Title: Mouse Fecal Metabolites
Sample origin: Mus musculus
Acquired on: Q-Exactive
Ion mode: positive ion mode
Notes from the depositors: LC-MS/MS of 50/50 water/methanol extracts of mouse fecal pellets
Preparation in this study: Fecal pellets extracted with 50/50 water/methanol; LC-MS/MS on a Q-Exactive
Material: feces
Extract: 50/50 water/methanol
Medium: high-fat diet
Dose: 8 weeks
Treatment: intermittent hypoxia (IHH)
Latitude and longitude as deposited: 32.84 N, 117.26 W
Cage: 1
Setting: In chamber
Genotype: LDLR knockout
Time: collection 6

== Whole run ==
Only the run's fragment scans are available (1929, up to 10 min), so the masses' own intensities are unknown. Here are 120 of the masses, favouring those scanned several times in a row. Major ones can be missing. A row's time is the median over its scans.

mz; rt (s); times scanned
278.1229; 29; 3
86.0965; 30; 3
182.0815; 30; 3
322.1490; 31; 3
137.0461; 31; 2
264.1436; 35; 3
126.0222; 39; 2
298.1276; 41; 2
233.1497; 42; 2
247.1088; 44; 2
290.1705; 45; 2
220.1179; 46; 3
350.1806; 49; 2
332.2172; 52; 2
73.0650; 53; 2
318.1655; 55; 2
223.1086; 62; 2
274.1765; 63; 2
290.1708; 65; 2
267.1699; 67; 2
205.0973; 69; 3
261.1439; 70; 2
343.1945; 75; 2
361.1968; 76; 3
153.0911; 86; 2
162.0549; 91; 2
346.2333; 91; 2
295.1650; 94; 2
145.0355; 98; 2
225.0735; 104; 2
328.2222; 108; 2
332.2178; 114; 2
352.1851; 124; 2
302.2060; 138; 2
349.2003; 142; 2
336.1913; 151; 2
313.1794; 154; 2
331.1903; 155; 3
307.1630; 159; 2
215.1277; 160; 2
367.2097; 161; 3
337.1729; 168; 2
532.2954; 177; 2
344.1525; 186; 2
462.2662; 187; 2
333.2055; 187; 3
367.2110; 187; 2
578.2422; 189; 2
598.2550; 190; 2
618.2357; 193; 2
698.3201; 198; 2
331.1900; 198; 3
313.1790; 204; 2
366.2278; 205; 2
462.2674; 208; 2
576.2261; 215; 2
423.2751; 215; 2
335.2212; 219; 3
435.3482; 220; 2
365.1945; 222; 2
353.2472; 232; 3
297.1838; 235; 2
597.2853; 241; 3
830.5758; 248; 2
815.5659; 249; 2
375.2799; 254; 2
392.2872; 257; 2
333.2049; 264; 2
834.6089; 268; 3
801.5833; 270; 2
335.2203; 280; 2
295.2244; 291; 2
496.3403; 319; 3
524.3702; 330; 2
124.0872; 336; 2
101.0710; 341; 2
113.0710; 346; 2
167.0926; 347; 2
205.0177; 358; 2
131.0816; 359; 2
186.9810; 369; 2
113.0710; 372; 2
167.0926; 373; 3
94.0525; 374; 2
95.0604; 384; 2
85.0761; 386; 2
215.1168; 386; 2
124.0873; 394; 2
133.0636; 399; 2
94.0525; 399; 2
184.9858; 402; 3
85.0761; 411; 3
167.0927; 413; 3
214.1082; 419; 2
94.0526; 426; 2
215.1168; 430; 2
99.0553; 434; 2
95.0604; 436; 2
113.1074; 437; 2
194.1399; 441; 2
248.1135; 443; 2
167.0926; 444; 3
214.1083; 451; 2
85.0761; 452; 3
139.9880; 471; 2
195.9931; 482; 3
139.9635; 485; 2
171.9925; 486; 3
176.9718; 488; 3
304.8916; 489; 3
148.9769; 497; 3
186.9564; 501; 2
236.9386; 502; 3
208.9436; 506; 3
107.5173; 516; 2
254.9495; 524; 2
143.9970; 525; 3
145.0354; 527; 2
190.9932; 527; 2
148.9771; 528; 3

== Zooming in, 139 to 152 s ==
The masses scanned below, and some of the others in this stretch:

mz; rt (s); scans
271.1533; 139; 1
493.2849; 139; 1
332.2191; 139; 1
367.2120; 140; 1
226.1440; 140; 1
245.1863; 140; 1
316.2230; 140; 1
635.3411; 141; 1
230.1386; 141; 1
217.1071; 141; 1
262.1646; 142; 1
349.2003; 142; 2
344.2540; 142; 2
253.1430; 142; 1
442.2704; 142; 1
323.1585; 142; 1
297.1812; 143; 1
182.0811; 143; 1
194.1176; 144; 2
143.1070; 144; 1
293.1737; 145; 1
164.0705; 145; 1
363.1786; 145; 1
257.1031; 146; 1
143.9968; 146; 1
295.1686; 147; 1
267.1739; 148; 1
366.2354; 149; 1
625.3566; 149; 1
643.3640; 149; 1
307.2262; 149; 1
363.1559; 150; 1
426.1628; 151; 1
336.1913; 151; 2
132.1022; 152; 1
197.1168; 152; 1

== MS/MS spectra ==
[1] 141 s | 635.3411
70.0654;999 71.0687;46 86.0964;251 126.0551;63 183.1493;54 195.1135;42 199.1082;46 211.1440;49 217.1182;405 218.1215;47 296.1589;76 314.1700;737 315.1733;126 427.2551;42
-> C30H47N6O9+; most likely C30H46N6O9 as [M+H]+. No structure assigned. Confidence 0.78.
Assigned peaks: 70.0654 C4H8N+; 86.0964 C5H12N+; 126.0551 C6H8NO2+; 183.1493 C10H19N2O+; 195.1135 C10H15N2O2+; 199.1082 C9H15N2O3+; 211.1440 C11H19N2O2+; 314.1700 C14H24N3O5+; 427.2551 C20H35N4O6+
Chance of each structure for C30H46N6O9 [M+H]+: CC(C)CC(NC(=O)C1CCCN1C(=O)C1CCC(=O)N1)C(=O)N1CCCC1C(=O)N1CCCC1C(=O)NC(C(=O)O)C(C)O (in silico) (12%); none of these (88%)

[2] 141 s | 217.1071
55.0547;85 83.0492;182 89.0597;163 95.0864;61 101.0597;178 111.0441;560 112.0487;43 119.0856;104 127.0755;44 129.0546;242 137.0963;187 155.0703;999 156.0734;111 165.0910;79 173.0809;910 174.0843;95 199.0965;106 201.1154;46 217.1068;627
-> [M+H]+ of C10H16O5; best candidate, uncertain: Lactone G (AA-DEG), O=C1CCCCC(=O)OCCOCCO1. Confidence 0.61.
Assigned peaks: 55.0547 C4H7+; 83.0492 C5H7O+; 89.0597 C4H9O2+; 95.0864 C7H11+; 101.0597 C5H9O2+; 111.0441 C6H7O2+; 119.0856 C9H11+; 127.0755 C7H11O2+ (C3H6O3 lost); 129.0546 C6H9O3+ (C4H8O2 lost); 137.0963 C9H13O+ (CH4O4 lost); 155.0703 C8H11O3+ (C2H6O2 lost); 173.0809 C8H13O4+ (C2H4O lost); 199.0965 C10H15O4+ (H2O lost); 217.1068 C10H17O5+ (precursor)
Chance of each structure for C10H16O5 [M+H]+: Lactone G (AA-DEG), O=C1CCCCC(=O)OCCOCCO1 (61%); none of these (39%)

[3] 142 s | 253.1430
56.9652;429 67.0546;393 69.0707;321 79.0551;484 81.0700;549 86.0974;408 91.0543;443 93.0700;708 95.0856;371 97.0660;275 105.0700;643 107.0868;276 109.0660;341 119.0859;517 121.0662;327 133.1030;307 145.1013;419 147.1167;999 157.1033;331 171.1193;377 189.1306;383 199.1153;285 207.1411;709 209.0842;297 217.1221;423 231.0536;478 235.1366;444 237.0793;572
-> Precursor loses 2 H2O to 217.1221. By mass alone: 147.1167 C11H15+, 145.1013 C11H13+, 119.0859 C9H11+, 105.0700 C8H9+, 95.0856 C7H11+, 93.0700 C7H9+, 91.0543 C7H7+, 86.0974 C5H12N+, 81.0700 C6H9+, 79.0551 C6H7+, 69.0707 C5H9+, 67.0546 C5H7+.

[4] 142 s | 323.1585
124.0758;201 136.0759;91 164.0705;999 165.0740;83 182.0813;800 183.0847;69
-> Best ion formula, uncertain: C16H23N2O5+. Confidence 0.51.
Assigned peaks: 124.0758 C7H10NO+; 136.0759 C8H10NO+; 164.0705 C9H10NO2+; 182.0813 C9H12NO3+

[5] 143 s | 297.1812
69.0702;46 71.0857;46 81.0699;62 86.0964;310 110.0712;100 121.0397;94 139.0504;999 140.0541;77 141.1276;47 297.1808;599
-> Best ion formula, uncertain: C15H25N2O4+. Another ion of the same compound would help confirm this. Confidence 0.75.
Assigned peaks: 69.0702 C5H9+; 71.0857 C5H11+; 81.0699 C6H9+; 86.0964 C5H12N+; 121.0397 C6H5N2O+; 139.0504 C6H7N2O2+; 141.1276 C9H17O+; 297.1808 C15H25N2O4+ (precursor)

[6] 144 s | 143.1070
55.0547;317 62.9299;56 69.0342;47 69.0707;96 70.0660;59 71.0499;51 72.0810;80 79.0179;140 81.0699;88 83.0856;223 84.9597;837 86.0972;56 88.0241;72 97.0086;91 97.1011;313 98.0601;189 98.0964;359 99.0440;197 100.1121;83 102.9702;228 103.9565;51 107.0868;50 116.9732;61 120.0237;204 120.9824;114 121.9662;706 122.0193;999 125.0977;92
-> C8H15O2+; most likely C8H14O2 as [M+H]+. No structure assigned. Some main peaks are unassigned, so the spectrum may be mixed.

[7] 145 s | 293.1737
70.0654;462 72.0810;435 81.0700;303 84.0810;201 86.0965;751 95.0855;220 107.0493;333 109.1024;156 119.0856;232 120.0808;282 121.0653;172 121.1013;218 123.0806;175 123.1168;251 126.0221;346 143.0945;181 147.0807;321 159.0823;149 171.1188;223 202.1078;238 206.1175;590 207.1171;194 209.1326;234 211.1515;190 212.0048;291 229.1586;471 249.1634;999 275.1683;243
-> Precursor loses CH2O2 + H2O to 229.1586. By mass alone: 123.1168 C9H15+, 121.1013 C9H13+, 121.0653 C8H9O+, 120.0808 C8H10N+, 119.0856 C9H11+, 95.0855 C7H11+, 86.0965 C5H12N+, 84.0810 C5H10N+, 81.0700 C6H9+, 72.0810 C4H10N+, 70.0654 C4H8N+.

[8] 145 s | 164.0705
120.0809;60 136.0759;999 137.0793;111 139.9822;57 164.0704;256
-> [M+H-H2O]+ of C9H11NO3; a weak lead is Tyrosine, NC(Cc1ccc(O)cc1)C(=O)O or something close to it. Confidence 0.57.
Assigned peaks: 120.0809 C8H10N+ (CO2 lost); 136.0759 C8H10NO+ (CO lost); 164.0704 C9H10NO2+ (precursor)
Chance of each structure for C9H11NO3 [M+H-H2O]+: Tyrosine, NC(Cc1ccc(O)cc1)C(=O)O (7%); 3-Hydroxyphenylalanine, NC(Cc1cccc(O)c1)C(=O)O (3%); none of these (90%)

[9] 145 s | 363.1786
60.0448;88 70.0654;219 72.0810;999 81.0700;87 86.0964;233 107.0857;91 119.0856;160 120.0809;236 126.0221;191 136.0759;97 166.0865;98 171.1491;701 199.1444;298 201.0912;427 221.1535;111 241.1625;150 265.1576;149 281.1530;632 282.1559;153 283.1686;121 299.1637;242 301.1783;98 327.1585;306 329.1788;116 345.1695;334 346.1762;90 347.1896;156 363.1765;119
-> Precursor loses H2O to 345.1695, 2 H2O to 327.1585, CH2O2 + H2O to 299.1637. By mass alone: 120.0809 C8H10N+, 119.0856 C9H11+, 107.0857 C8H11+, 86.0964 C5H12N+, 81.0700 C6H9+, 72.0810 C4H10N+, 70.0654 C4H8N+, 60.0448 C2H6NO+.

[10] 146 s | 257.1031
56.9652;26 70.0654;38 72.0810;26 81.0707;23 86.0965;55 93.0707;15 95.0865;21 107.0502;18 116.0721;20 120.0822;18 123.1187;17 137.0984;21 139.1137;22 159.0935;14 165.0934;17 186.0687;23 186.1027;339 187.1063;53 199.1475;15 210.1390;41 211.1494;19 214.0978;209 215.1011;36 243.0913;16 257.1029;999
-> [M+H]+ of C13H12N4O2, probably Lumiflavin, Cc1cc2nc3c(O)nc(=O)nc-3n(C)c2cc1C. Confidence 0.77. Class: Pteridines and derivatives.
Assigned peaks: 70.0654 C4H8N+; 81.0707 C6H9+; 93.0707 C7H9+; 107.0502 C7H7O+; 186.1027 C11H12N3+ (C2HNO2 lost); 214.0978 C12H12N3O+ (HNCO lost); 257.1029 C13H13N4O2+ (precursor)
Chance of each structure for C13H12N4O2 [M+H]+: Lumiflavin, Cc1cc2nc3c(O)nc(=O)nc-3n(C)c2cc1C (77%); none of these (23%)

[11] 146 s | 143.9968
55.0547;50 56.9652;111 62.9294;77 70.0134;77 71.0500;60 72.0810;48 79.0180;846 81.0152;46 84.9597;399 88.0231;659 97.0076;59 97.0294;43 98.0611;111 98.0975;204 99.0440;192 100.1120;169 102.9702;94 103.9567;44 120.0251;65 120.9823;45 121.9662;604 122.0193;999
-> Reads as inorganic or metal-containing ion. This scan alone may not settle the call. Confidence 0.78.

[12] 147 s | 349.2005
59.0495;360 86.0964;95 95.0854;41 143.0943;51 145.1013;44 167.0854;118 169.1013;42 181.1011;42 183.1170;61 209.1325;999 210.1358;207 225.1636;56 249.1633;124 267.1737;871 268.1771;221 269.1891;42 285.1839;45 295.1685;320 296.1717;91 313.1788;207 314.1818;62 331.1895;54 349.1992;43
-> C20H29O5+; most likely C20H28O5 as [M+H]+. No structure assigned. Confidence 0.72.
Assigned peaks: 59.0495 C3H7O+; 95.0854 C7H11+; 145.1013 C11H13+; 167.0854 C13H11+; 169.1013 C13H13+; 181.1011 C14H13+; 183.1170 C14H15+; 225.1636 C17H21+; 249.1633 C19H21+; 267.1737 C19H23O+; 269.1891 C19H25O+ (CH4O4 lost); 285.1839 C19H25O2+ (CH2O2 + H2O lost); 295.1685 C20H23O2+ (3 H2O lost); 313.1788 C20H25O3+ (2 H2O lost); 331.1895 C20H27O4+ (H2O lost); 349.1992 C20H29O5+ (precursor)

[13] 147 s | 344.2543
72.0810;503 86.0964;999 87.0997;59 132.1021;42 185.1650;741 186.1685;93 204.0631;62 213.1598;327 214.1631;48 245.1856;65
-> C17H34N3O4+; most likely C17H33N3O4 as [M+H]+. No structure assigned. Confidence 0.99. Class: Polypeptides.
Assigned peaks: 72.0810 C4H10N+; 86.0964 C5H12N+; 132.1021 C6H14NO2+; 185.1650 C10H21N2O+; 213.1598 C11H21N2O2+; 245.1856 C12H25N2O3+ (C5H9NO lost)
Chance of each structure for C17H33N3O4 [M+H]+: Val-Ile-Ile, CCC(C)C(NC(=O)C(NC(=O)C(N)C(C)C)C(C)CC)C(=O)O (6%); Val-Ile-Leu, CCC(C)C(NC(=O)C(N)C(C)C)C(=O)NC(CC(C)C)C(=O)O (4%); Val-Leu-Ile, CCC(C)C(NC(=O)C(CC(C)C)NC(=O)C(N)C(C)C)C(=O)O (3%); none of these (87%)

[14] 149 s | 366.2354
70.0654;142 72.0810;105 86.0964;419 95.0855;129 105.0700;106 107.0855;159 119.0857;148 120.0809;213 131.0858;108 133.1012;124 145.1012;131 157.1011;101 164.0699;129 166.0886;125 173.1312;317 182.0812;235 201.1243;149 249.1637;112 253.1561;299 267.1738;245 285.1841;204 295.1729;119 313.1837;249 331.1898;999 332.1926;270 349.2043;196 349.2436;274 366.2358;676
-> C17H33N3NaO4+; most likely C17H33N3O4 as [M+Na]+. No structure assigned. This scan alone may not settle the call. Confidence 0.85.
Assigned peaks: 70.0654 C4H8N+; 72.0810 C4H10N+; 86.0964 C5H12N+; 95.0855 C7H11+; 105.0700 C8H9+; 107.0855 C8H11+; 119.0857 C9H11+; 120.0809 C8H10N+; 131.0858 C10H11+; 133.1012 C10H13+; 145.1012 C11H13+; 157.1011 C12H13+; 164.0699 C9H10NO2+; 182.0812 C9H12NO3+; 366.2358 C17H33N3NaO4+ (precursor)

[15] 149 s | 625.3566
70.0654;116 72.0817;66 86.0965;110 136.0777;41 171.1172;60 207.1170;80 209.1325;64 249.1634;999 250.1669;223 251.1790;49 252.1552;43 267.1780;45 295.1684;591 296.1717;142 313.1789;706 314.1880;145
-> Possibly a dimer of the ion at 313.1789. By mass alone: 171.1172 C13H15+, 86.0965 C5H12N+, 72.0817 C4H10N+, 70.0654 C4H8N+.

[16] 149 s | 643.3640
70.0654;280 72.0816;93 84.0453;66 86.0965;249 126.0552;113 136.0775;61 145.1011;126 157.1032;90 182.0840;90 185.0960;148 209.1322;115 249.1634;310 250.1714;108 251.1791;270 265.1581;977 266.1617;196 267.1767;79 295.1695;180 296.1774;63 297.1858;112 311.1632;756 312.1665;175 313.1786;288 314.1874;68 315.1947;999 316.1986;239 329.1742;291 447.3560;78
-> Best ion formula, uncertain: C29H51N6O10+. This scan alone may not settle the call. Confidence 0.69.
Assigned peaks: 70.0654 C4H8N+; 72.0816 C4H10N+; 84.0453 C4H6NO+; 86.0965 C5H12N+; 126.0552 C6H8NO2+; 145.1011 C11H13+; 185.0960 C13H13O+; 209.1322 C16H17+; 249.1634 C19H21+; 250.1714 C19H22+•; 251.1791 C19H23+; 265.1581 C19H21O+; 267.1767 C8H23N6O4+; 295.1695 C20H23O2+; 297.1858 C20H25O2+; 314.1874 C18H24N3O2+

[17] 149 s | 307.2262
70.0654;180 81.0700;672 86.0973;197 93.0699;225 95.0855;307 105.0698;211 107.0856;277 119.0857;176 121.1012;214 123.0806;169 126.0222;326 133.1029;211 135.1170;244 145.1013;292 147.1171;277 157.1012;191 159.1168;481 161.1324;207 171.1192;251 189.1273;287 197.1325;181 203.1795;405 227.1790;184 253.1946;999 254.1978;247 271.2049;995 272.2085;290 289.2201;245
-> Precursor loses 2 H2O to 271.2049, 3 H2O to 253.1946. By mass alone: 161.1324 C12H17+, 159.1168 C12H15+, 147.1171 C11H15+, 145.1013 C11H13+, 135.1170 C10H15+, 121.1012 C9H13+, 119.0857 C9H11+, 107.0856 C8H11+, 105.0698 C8H9+, 95.0855 C7H11+, 93.0699 C7H9+, 86.0973 C5H12N+, 81.0700 C6H9+, 70.0654 C4H8N+.

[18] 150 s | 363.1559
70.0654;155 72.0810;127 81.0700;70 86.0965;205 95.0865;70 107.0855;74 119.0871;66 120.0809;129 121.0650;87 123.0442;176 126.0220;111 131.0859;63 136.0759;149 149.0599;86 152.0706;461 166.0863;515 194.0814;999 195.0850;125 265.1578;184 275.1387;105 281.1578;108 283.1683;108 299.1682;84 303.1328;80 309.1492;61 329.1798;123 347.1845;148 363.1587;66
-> Best ion formula, uncertain: C18H23N2O6+. This scan alone may not settle the call. Confidence 0.71.
Assigned peaks: 70.0654 C4H8N+; 72.0810 C4H10N+; 81.0700 C6H9+; 86.0965 C5H12N+; 95.0865 C7H11+; 107.0855 C8H11+; 120.0809 C8H10N+; 121.0650 C8H9O+; 123.0442 C7H7O2+; 131.0859 C10H11+; 136.0759 C8H10NO+; 149.0599 C9H9O2+; 152.0706 C8H10NO2+; 166.0863 C9H12NO2+; 194.0814 C10H12NO3+; 275.1387 C15H19N2O3+ (C3H4O3 lost); 303.1328 C16H19N2O4+ (C2H4O2 lost); 363.1587 C18H23N2O6+ (precursor)

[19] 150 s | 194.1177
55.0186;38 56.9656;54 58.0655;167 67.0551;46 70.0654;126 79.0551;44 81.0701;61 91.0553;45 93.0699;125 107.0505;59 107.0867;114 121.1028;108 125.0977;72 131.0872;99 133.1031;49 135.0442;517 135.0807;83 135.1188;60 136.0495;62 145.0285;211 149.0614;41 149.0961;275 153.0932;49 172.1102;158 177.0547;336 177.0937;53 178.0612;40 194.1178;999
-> Best ion formula, uncertain: C11H16NO2+.

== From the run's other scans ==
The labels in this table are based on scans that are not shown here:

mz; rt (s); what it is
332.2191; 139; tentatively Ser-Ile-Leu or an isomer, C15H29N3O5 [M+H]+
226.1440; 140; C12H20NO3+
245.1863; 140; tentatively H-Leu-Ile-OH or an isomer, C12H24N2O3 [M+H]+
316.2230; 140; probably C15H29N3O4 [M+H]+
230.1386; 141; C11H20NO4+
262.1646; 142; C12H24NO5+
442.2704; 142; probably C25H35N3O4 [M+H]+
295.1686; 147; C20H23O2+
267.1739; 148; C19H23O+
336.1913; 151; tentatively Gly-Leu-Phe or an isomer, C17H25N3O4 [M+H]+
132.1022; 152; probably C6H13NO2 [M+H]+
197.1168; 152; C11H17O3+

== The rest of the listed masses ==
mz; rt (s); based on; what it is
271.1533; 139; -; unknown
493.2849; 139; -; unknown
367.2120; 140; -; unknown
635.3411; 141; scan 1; probably C30H46N6O9 [M+H]+
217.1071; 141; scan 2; tentatively Lactone G (AA-DEG), C10H16O5 [M+H]+, usually a lab contaminant
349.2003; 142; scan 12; probably C20H28O5 [M+H]+
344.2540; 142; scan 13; probably C17H33N3O4 [M+H]+
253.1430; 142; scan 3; unknown
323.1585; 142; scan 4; tentatively C16H23N2O5+
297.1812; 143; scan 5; tentatively C15H25N2O4+
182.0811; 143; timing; probably [M+H]+ of the molecule that gives 164.0705 (tentatively Tyrosine or an isomer)
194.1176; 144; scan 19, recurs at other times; tentatively C11H16NO2+ (perhaps background, or a peak's tail)
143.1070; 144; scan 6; probably C8H14O2 [M+H]+ (the spectrum may be mixed)
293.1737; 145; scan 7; unknown
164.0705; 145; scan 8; tentatively Tyrosine or an isomer, C9H11NO3 [M+H-H2O]+
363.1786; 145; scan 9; unknown
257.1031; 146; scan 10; likely Lumiflavin, C13H12N4O2 [M+H]+
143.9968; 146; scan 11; probably an inorganic or metal-containing ion
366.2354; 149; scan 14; probably C17H33N3O4 [M+Na]+
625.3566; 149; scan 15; unknown
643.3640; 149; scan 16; tentatively C29H51N6O10+
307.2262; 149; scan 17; unknown
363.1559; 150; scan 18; tentatively C18H23N2O6+
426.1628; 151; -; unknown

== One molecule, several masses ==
- At 145 s, 2 masses probably come from one molecule, tentatively Tyrosine or an isomer (C9H11NO3): 164.0705 [M+H-H2O]+ and 182.0811 [M+H]+.